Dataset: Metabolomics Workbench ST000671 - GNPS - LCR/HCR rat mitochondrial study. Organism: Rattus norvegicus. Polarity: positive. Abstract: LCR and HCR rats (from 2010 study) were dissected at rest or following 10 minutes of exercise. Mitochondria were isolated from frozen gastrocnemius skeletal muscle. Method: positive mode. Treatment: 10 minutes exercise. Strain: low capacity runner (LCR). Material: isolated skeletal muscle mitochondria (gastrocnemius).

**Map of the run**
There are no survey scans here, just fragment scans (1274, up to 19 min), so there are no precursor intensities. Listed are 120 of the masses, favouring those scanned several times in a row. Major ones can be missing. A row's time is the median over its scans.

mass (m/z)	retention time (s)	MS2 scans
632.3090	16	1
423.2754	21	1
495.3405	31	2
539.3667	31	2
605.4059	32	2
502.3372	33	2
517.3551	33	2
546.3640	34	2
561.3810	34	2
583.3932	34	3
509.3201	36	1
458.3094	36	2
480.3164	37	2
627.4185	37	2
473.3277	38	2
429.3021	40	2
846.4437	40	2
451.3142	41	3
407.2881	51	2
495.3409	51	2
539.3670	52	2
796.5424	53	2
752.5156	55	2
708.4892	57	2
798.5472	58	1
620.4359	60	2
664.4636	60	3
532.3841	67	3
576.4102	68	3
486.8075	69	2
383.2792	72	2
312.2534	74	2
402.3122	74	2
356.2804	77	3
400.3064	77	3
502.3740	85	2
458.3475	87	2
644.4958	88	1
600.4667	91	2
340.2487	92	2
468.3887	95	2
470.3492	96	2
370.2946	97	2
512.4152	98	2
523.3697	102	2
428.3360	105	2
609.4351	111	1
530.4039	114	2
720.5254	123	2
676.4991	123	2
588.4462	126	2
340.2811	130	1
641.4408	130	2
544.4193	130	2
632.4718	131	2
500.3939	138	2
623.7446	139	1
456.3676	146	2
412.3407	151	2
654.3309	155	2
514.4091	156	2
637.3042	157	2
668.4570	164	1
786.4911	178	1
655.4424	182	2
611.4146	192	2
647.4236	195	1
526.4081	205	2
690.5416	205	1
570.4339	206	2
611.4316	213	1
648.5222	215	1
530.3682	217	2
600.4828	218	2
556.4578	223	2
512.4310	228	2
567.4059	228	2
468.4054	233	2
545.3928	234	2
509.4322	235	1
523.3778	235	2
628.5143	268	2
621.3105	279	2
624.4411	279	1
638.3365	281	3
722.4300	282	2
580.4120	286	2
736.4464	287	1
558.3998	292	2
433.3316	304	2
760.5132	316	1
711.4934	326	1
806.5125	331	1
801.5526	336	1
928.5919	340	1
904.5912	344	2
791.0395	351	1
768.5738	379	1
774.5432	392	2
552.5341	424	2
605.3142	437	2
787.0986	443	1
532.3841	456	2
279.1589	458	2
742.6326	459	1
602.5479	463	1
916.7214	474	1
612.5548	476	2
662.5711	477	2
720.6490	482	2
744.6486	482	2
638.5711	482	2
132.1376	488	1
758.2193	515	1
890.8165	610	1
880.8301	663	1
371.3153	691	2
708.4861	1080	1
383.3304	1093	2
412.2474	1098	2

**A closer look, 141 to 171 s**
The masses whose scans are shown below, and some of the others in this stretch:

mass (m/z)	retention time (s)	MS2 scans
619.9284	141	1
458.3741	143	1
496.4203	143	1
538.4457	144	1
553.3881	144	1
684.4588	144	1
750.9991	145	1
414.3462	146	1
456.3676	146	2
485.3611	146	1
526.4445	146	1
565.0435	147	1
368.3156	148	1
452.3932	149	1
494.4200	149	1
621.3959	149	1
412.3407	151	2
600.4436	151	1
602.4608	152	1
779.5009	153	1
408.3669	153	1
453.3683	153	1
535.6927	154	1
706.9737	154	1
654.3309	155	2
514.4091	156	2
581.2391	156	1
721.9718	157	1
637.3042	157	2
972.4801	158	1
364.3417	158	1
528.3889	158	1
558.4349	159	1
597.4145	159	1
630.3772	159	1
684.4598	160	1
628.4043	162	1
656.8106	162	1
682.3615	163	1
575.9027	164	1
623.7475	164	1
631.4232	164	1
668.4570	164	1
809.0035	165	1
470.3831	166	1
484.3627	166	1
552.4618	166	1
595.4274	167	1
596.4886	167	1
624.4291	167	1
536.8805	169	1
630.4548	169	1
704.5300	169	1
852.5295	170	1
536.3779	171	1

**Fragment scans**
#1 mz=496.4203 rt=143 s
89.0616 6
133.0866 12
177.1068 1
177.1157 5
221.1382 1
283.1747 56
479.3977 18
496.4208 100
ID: Ion C26H58NO7+, likely [M+NH4]+ of C26H54O7; structure open.
Annotated peaks:
283.1747 = C12H27O7+
496.4208 = C26H58NO7+ (precursor)

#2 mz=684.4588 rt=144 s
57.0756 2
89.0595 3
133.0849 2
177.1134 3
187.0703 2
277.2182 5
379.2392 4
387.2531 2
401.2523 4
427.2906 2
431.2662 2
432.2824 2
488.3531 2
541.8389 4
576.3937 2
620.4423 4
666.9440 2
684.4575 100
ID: Neutral losses: CH2O2 + H2O to 620.4423. Fragments with one fitting formula: 89.0595 C4H9O2+. Often a marker: 89.0595 (polyethylene glycol unit); isomers are possible.

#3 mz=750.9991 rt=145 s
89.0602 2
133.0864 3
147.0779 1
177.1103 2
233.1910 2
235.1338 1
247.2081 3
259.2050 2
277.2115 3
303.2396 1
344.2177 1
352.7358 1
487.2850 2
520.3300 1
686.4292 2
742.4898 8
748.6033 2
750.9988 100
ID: Fragments with one fitting formula: 133.0864 C6H13O3+, 89.0602 C4H9O2+. Often a marker: 133.0864 (polyethylene glycol unit), 89.0602 (polyethylene glycol unit); isomers are possible.

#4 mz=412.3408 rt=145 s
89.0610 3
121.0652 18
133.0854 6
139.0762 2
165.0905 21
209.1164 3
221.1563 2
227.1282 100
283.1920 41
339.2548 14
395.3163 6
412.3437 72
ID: Composition C24H46NO4+; not identified further.
Annotated peaks:
121.0652 = C8H9O+
165.0905 = C10H13O2+
227.1282 = C12H19O4+
283.1920 = C16H27O4+
339.2548 = C20H35O4+
395.3163 = C24H43O4+
412.3437 = C24H46NO4+ (precursor)

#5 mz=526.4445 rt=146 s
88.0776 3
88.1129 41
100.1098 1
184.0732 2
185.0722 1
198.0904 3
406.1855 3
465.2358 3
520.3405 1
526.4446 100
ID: Ranked ion formulas (unconfirmed): C31H60NO5+, score 0.20. Fragments with one fitting formula: 88.1129 C5H14N+.

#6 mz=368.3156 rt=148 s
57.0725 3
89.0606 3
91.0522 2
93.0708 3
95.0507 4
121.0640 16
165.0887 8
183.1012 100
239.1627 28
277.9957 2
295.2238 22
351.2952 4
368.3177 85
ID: Ranked ion formulas (unconfirmed): C22H42NO3+, score 0.65. Top candidate: [M+H]+ of C22H41NO3. Under C22H42NO3+: fragment formulas: 183.1012 C10H15O3+, 121.0640 C8H9O+.

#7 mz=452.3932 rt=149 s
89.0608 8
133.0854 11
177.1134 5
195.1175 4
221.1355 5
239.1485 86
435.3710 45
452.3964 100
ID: Ion C24H54NO6+, likely [M+NH4]+ of C24H50O6; structure open.
Structure candidates for C24H50O6 [M+NH4]+, most likely first:
CCCCCCCCCCCCCCOCCOCCOCCOCCOCCO: 0.43
CCCCCCCCCCCCC(C)OCCOCCOCCOCCOCCO (in silico): 0.05
other: 0.52
Annotated peaks:
239.1485 = C10H23O6+
452.3964 = C24H54NO6+ (precursor)

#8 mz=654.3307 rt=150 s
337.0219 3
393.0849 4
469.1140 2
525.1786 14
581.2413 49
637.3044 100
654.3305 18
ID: Tentatively CC(C)(C)c1ccc(OP2(=O)OCC3(CO2)COP(=O)(Oc2ccc(C(C)(C)C)cc2C(C)(C)C)OC3)c(C(C)(C)C)c1 (C33H50O8P2, [M+NH4]+).
Structure candidates for C33H50O8P2 [M+NH4]+, most likely first:
CC(C)(C)c1ccc(OP2(=O)OCC3(CO2)COP(=O)(Oc2ccc(C(C)(C)C)cc2C(C)(C)C)OC3)c(C(C)(C)C)c1: 0.63
other: 0.37
Annotated peaks:
525.1786 = C25H35O8P2+
581.2413 = C29H43O8P2+
637.3044 = C33H51O8P2+
654.3305 = C33H54NO8P2+ (precursor)

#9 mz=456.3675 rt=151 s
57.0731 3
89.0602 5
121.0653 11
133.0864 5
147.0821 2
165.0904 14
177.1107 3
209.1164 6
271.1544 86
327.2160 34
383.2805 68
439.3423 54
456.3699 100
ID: Ion C26H50NO5+, likely [M+NH4]+ of C26H46O5; structure open. Class: Benzene and substituted derivatives.
Annotated peaks:
121.0653 = C8H9O+
165.0904 = C10H13O2+
209.1164 = C12H17O3+
271.1544 = C14H23O5+
327.2160 = C18H31O5+
383.2805 = C22H39O5+
439.3423 = C26H47O5+
456.3699 = C26H50NO5+ (precursor)

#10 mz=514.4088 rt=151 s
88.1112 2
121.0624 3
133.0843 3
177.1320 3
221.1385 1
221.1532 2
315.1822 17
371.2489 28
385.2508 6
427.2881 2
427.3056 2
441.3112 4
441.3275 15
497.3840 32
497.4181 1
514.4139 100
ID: Ion formula probably C29H56NO6+. This scan alone may not settle the call.

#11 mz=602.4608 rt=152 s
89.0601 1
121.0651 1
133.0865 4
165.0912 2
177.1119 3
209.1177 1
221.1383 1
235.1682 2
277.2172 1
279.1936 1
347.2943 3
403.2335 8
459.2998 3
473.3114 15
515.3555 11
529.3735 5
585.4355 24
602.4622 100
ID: Ion C33H64NO8+, likely [M+NH4]+ of C33H60O8; structure open. Class: Benzene and substituted derivatives.
Annotated peaks:
121.0651 = C8H9O+
165.0912 = C10H13O2+
209.1177 = C12H17O3+
235.1682 = C15H23O2+
277.2172 = C18H29O2+
403.2335 = C20H35O8+
473.3114 = C25H45O8+
515.3555 = C28H51O8+
529.3735 = C29H53O8+
585.4355 = C33H61O8+
602.4622 = C33H64NO8+ (precursor)

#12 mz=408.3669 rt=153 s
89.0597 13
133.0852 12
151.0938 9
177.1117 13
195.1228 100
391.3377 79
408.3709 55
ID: Tentatively 2-[2-[2-(2-tetradecoxyethoxy)ethoxy]ethoxy]ethanol, CCCCCCCCCCCCCCOCCOCCOCCOCCO or a related isomer (C22H46O5, [M+NH4]+). Class: Organooxygen compounds.
Annotated peaks:
195.1228 = C8H19O5+
408.3709 = C22H50NO5+ (precursor)

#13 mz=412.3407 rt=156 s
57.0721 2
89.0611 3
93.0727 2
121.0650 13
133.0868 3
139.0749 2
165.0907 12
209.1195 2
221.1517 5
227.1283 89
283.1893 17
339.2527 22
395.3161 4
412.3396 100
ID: Ranked ion formulas (unconfirmed): C24H46NO4+, score 0.87. Under C24H46NO4+: fragment formulas: 395.3161 C24H43O4+, 339.2527 C20H35O4+, 283.1893 C16H27O4+, 227.1283 C12H19O4+, 165.0907 C10H13O2+, 121.0650 C8H9O+.

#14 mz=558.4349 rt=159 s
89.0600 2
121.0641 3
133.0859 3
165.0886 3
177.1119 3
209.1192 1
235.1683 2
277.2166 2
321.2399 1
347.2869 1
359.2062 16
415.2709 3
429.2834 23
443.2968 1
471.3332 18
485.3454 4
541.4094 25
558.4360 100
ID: Ion C31H60NO7+, likely [M+NH4]+ of C31H56O7; structure open.
Annotated peaks:
121.0641 = C8H9O+
235.1683 = C15H23O2+
277.2166 = C18H29O2+
359.2062 = C18H31O7+
415.2709 = C22H39O7+
429.2834 = C23H41O7+
471.3332 = C26H47O7+
485.3454 = C27H49O7+
541.4094 = C31H57O7+
558.4360 = C31H60NO7+ (precursor)

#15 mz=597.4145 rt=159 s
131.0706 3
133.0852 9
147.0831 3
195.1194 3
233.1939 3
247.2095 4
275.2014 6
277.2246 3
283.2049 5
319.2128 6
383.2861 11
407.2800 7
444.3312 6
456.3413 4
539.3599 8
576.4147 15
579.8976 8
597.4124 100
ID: Fragments with one fitting formula: 131.0706 C6H11O3+.

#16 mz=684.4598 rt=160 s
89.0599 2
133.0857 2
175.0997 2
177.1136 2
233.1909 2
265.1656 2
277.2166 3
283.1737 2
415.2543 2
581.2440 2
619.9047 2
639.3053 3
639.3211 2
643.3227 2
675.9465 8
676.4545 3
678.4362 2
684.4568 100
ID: Fragments with one fitting formula: 89.0599 C4H9O2+. Often a marker: 89.0599 (polyethylene glycol unit); isomers are possible.

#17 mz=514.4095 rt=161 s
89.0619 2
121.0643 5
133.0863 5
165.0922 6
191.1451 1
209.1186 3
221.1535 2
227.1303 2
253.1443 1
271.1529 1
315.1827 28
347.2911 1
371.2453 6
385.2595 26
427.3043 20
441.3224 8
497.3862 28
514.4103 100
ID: Ion C29H56NO6+, likely [M+NH4]+ of C29H52O6; structure open.
Annotated peaks:
121.0643 = C8H9O+
209.1186 = C12H17O3+
221.1535 = C14H21O2+
253.1443 = C14H21O4+
271.1529 = C14H23O5+
371.2453 = C20H35O6+
385.2595 = C21H37O6+
427.3043 = C24H43O6+
441.3224 = C25H45O6+
497.3862 = C29H53O6+
514.4103 = C29H56NO6+ (precursor)

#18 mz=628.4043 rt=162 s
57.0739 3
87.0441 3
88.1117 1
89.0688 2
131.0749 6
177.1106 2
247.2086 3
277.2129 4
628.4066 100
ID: Fragments with one fitting formula: 88.1117 C5H14N+, 87.0441 C4H7O2+.

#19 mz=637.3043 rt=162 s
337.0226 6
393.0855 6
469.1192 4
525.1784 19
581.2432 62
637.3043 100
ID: This mass peaks at the same time as that of scan 8, and the two masses fit one molecule, C33H50O8P2, as [M+NH4]+ there and [M+H]+ here. That would make the ion C33H51O8P2+.
Annotated peaks:
337.0226 = C11H15O8P2+
393.0855 = C15H23O8P2+
469.1192 = C21H27O8P2+
525.1784 = C25H35O8P2+
581.2432 = C29H43O8P2+
637.3043 = C33H51O8P2+ (precursor)

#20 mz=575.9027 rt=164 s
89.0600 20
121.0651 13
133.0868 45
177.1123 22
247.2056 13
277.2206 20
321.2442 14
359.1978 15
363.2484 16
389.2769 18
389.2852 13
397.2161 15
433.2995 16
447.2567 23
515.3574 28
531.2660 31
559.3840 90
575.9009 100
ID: Fragments with one fitting formula: 133.0868 C6H13O3+, 121.0651 C8H9O+, 89.0600 C4H9O2+. Often a marker: 133.0868 (polyethylene glycol unit), 89.0600 (polyethylene glycol unit); isomers are possible.

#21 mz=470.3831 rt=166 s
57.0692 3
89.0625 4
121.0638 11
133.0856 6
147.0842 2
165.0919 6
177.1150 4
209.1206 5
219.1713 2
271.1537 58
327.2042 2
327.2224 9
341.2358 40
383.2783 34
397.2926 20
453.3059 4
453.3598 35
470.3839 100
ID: Ion formula probably C27H52NO5+.
Annotated peaks:
57.0692 = C4H9+
165.0919 = C10H13O2+
271.1537 = C14H23O5+
383.2783 = C22H39O5+
453.3598 = C27H49O5+
470.3839 = C27H52NO5+ (precursor)

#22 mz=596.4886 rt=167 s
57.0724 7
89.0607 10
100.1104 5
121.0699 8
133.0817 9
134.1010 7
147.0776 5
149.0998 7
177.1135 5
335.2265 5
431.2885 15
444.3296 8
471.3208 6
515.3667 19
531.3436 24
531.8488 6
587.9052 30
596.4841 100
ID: Ion formula probably C35H66NO6+. The call may need more than this one scan.

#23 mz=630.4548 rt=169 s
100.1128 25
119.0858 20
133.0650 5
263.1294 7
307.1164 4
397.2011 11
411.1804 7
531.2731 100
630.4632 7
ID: Fragments with one fitting formula: 119.0858 C9H11+, 100.1128 C6H14N+.

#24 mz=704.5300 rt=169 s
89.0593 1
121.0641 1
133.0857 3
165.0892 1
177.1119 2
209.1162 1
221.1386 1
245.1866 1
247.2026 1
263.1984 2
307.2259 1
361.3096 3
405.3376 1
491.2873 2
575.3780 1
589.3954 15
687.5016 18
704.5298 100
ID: Ion C38H74NO10+, likely [M+NH4]+ of C38H70O10; structure open.
Annotated peaks:
121.0641 = C8H9O+
307.2259 = C19H31O3+
361.3096 = C24H41O2+
491.2873 = C24H43O10+
575.3780 = C30H55O10+
589.3954 = C31H57O10+
687.5016 = C38H71O10+
704.5298 = C38H74NO10+ (precursor)

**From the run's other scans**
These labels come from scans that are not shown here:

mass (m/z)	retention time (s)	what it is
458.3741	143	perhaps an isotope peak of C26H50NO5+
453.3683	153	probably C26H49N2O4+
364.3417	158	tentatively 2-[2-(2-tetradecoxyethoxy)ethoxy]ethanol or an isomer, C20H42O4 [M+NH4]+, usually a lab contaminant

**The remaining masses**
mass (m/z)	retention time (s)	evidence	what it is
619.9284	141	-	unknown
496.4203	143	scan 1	probably C26H54O7 [M+NH4]+
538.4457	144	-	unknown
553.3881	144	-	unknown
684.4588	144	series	likely a PEG-type polymer or detergent, one of a series with steps of C2H4O
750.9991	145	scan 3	unknown
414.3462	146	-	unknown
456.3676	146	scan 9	probably C26H46O5 [M+NH4]+, in a PEG-type series, so probably a contaminant
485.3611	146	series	likely a PEG-type polymer or detergent, one of a series with steps of C2H4O
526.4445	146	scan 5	unknown
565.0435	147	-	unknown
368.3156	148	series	likely a PEG-type polymer or detergent, one of a series with steps of C2H4O
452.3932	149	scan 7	probably C24H50O6 [M+NH4]+
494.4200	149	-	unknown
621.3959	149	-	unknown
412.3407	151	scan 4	C24H46NO4+, in a PEG-type series, so probably a contaminant
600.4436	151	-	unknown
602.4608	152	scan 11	probably C33H60O8 [M+NH4]+, in a PEG-type series, so probably a contaminant
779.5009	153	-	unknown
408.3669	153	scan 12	tentatively 2-[2-[2-(2-tetradecoxyethoxy)ethoxy]ethoxy]ethanol or an isomer, C22H46O5 [M+NH4]+, usually a lab contaminant
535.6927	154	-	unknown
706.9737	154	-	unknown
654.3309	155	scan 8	tentatively CC(C)(C)c1ccc(OP2(=O)OCC3(CO2)COP(=O)(Oc2ccc(C(C)(C)C)cc2C(C)(C)C)OC3)c(C(C)(C)C)c1, C33H50O8P2 [M+NH4]+, usually a lab contaminant
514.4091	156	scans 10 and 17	probably C29H52O6 [M+NH4]+, in a PEG-type series, so probably a contaminant
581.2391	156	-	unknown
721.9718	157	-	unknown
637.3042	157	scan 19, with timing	probably [M+H]+ of the molecule that gives 654.3309 (C33H50O8P2), usually a lab contaminant
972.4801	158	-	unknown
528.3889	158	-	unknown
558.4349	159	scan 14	probably C31H56O7 [M+NH4]+, in a PEG-type series, so probably a contaminant
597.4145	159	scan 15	unknown
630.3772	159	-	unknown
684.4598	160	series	likely a PEG-type polymer or detergent, one of a series with steps of C2H4O
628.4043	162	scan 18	unknown
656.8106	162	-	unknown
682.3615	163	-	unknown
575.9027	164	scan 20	unknown
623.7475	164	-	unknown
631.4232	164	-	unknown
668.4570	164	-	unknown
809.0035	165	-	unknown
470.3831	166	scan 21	tentatively C27H52NO5+, in a PEG-type series, so probably a contaminant
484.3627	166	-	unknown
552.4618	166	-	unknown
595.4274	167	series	likely a PEG-type polymer or detergent, one of a series with steps of C2H4O
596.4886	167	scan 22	tentatively C35H66NO6+
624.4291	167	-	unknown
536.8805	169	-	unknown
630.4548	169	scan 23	unknown
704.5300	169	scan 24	probably C38H70O10 [M+NH4]+, in a PEG-type series, so probably a contaminant
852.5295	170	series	likely a PEG-type polymer or detergent, one of a series with steps of C2H4O
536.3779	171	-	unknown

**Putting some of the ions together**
- At 155 s, 2 masses probably come from one molecule, tentatively CC(C)(C)c1ccc(OP2(=O)OCC3(CO2)COP(=O)(Oc2ccc(C(C)(C)C)cc2C(C)(C)C)OC3)c(C(C)(C)C)c1 (C33H50O8P2), usually a lab contaminant: 654.3309 [M+NH4]+ and 637.3042 [M+H]+.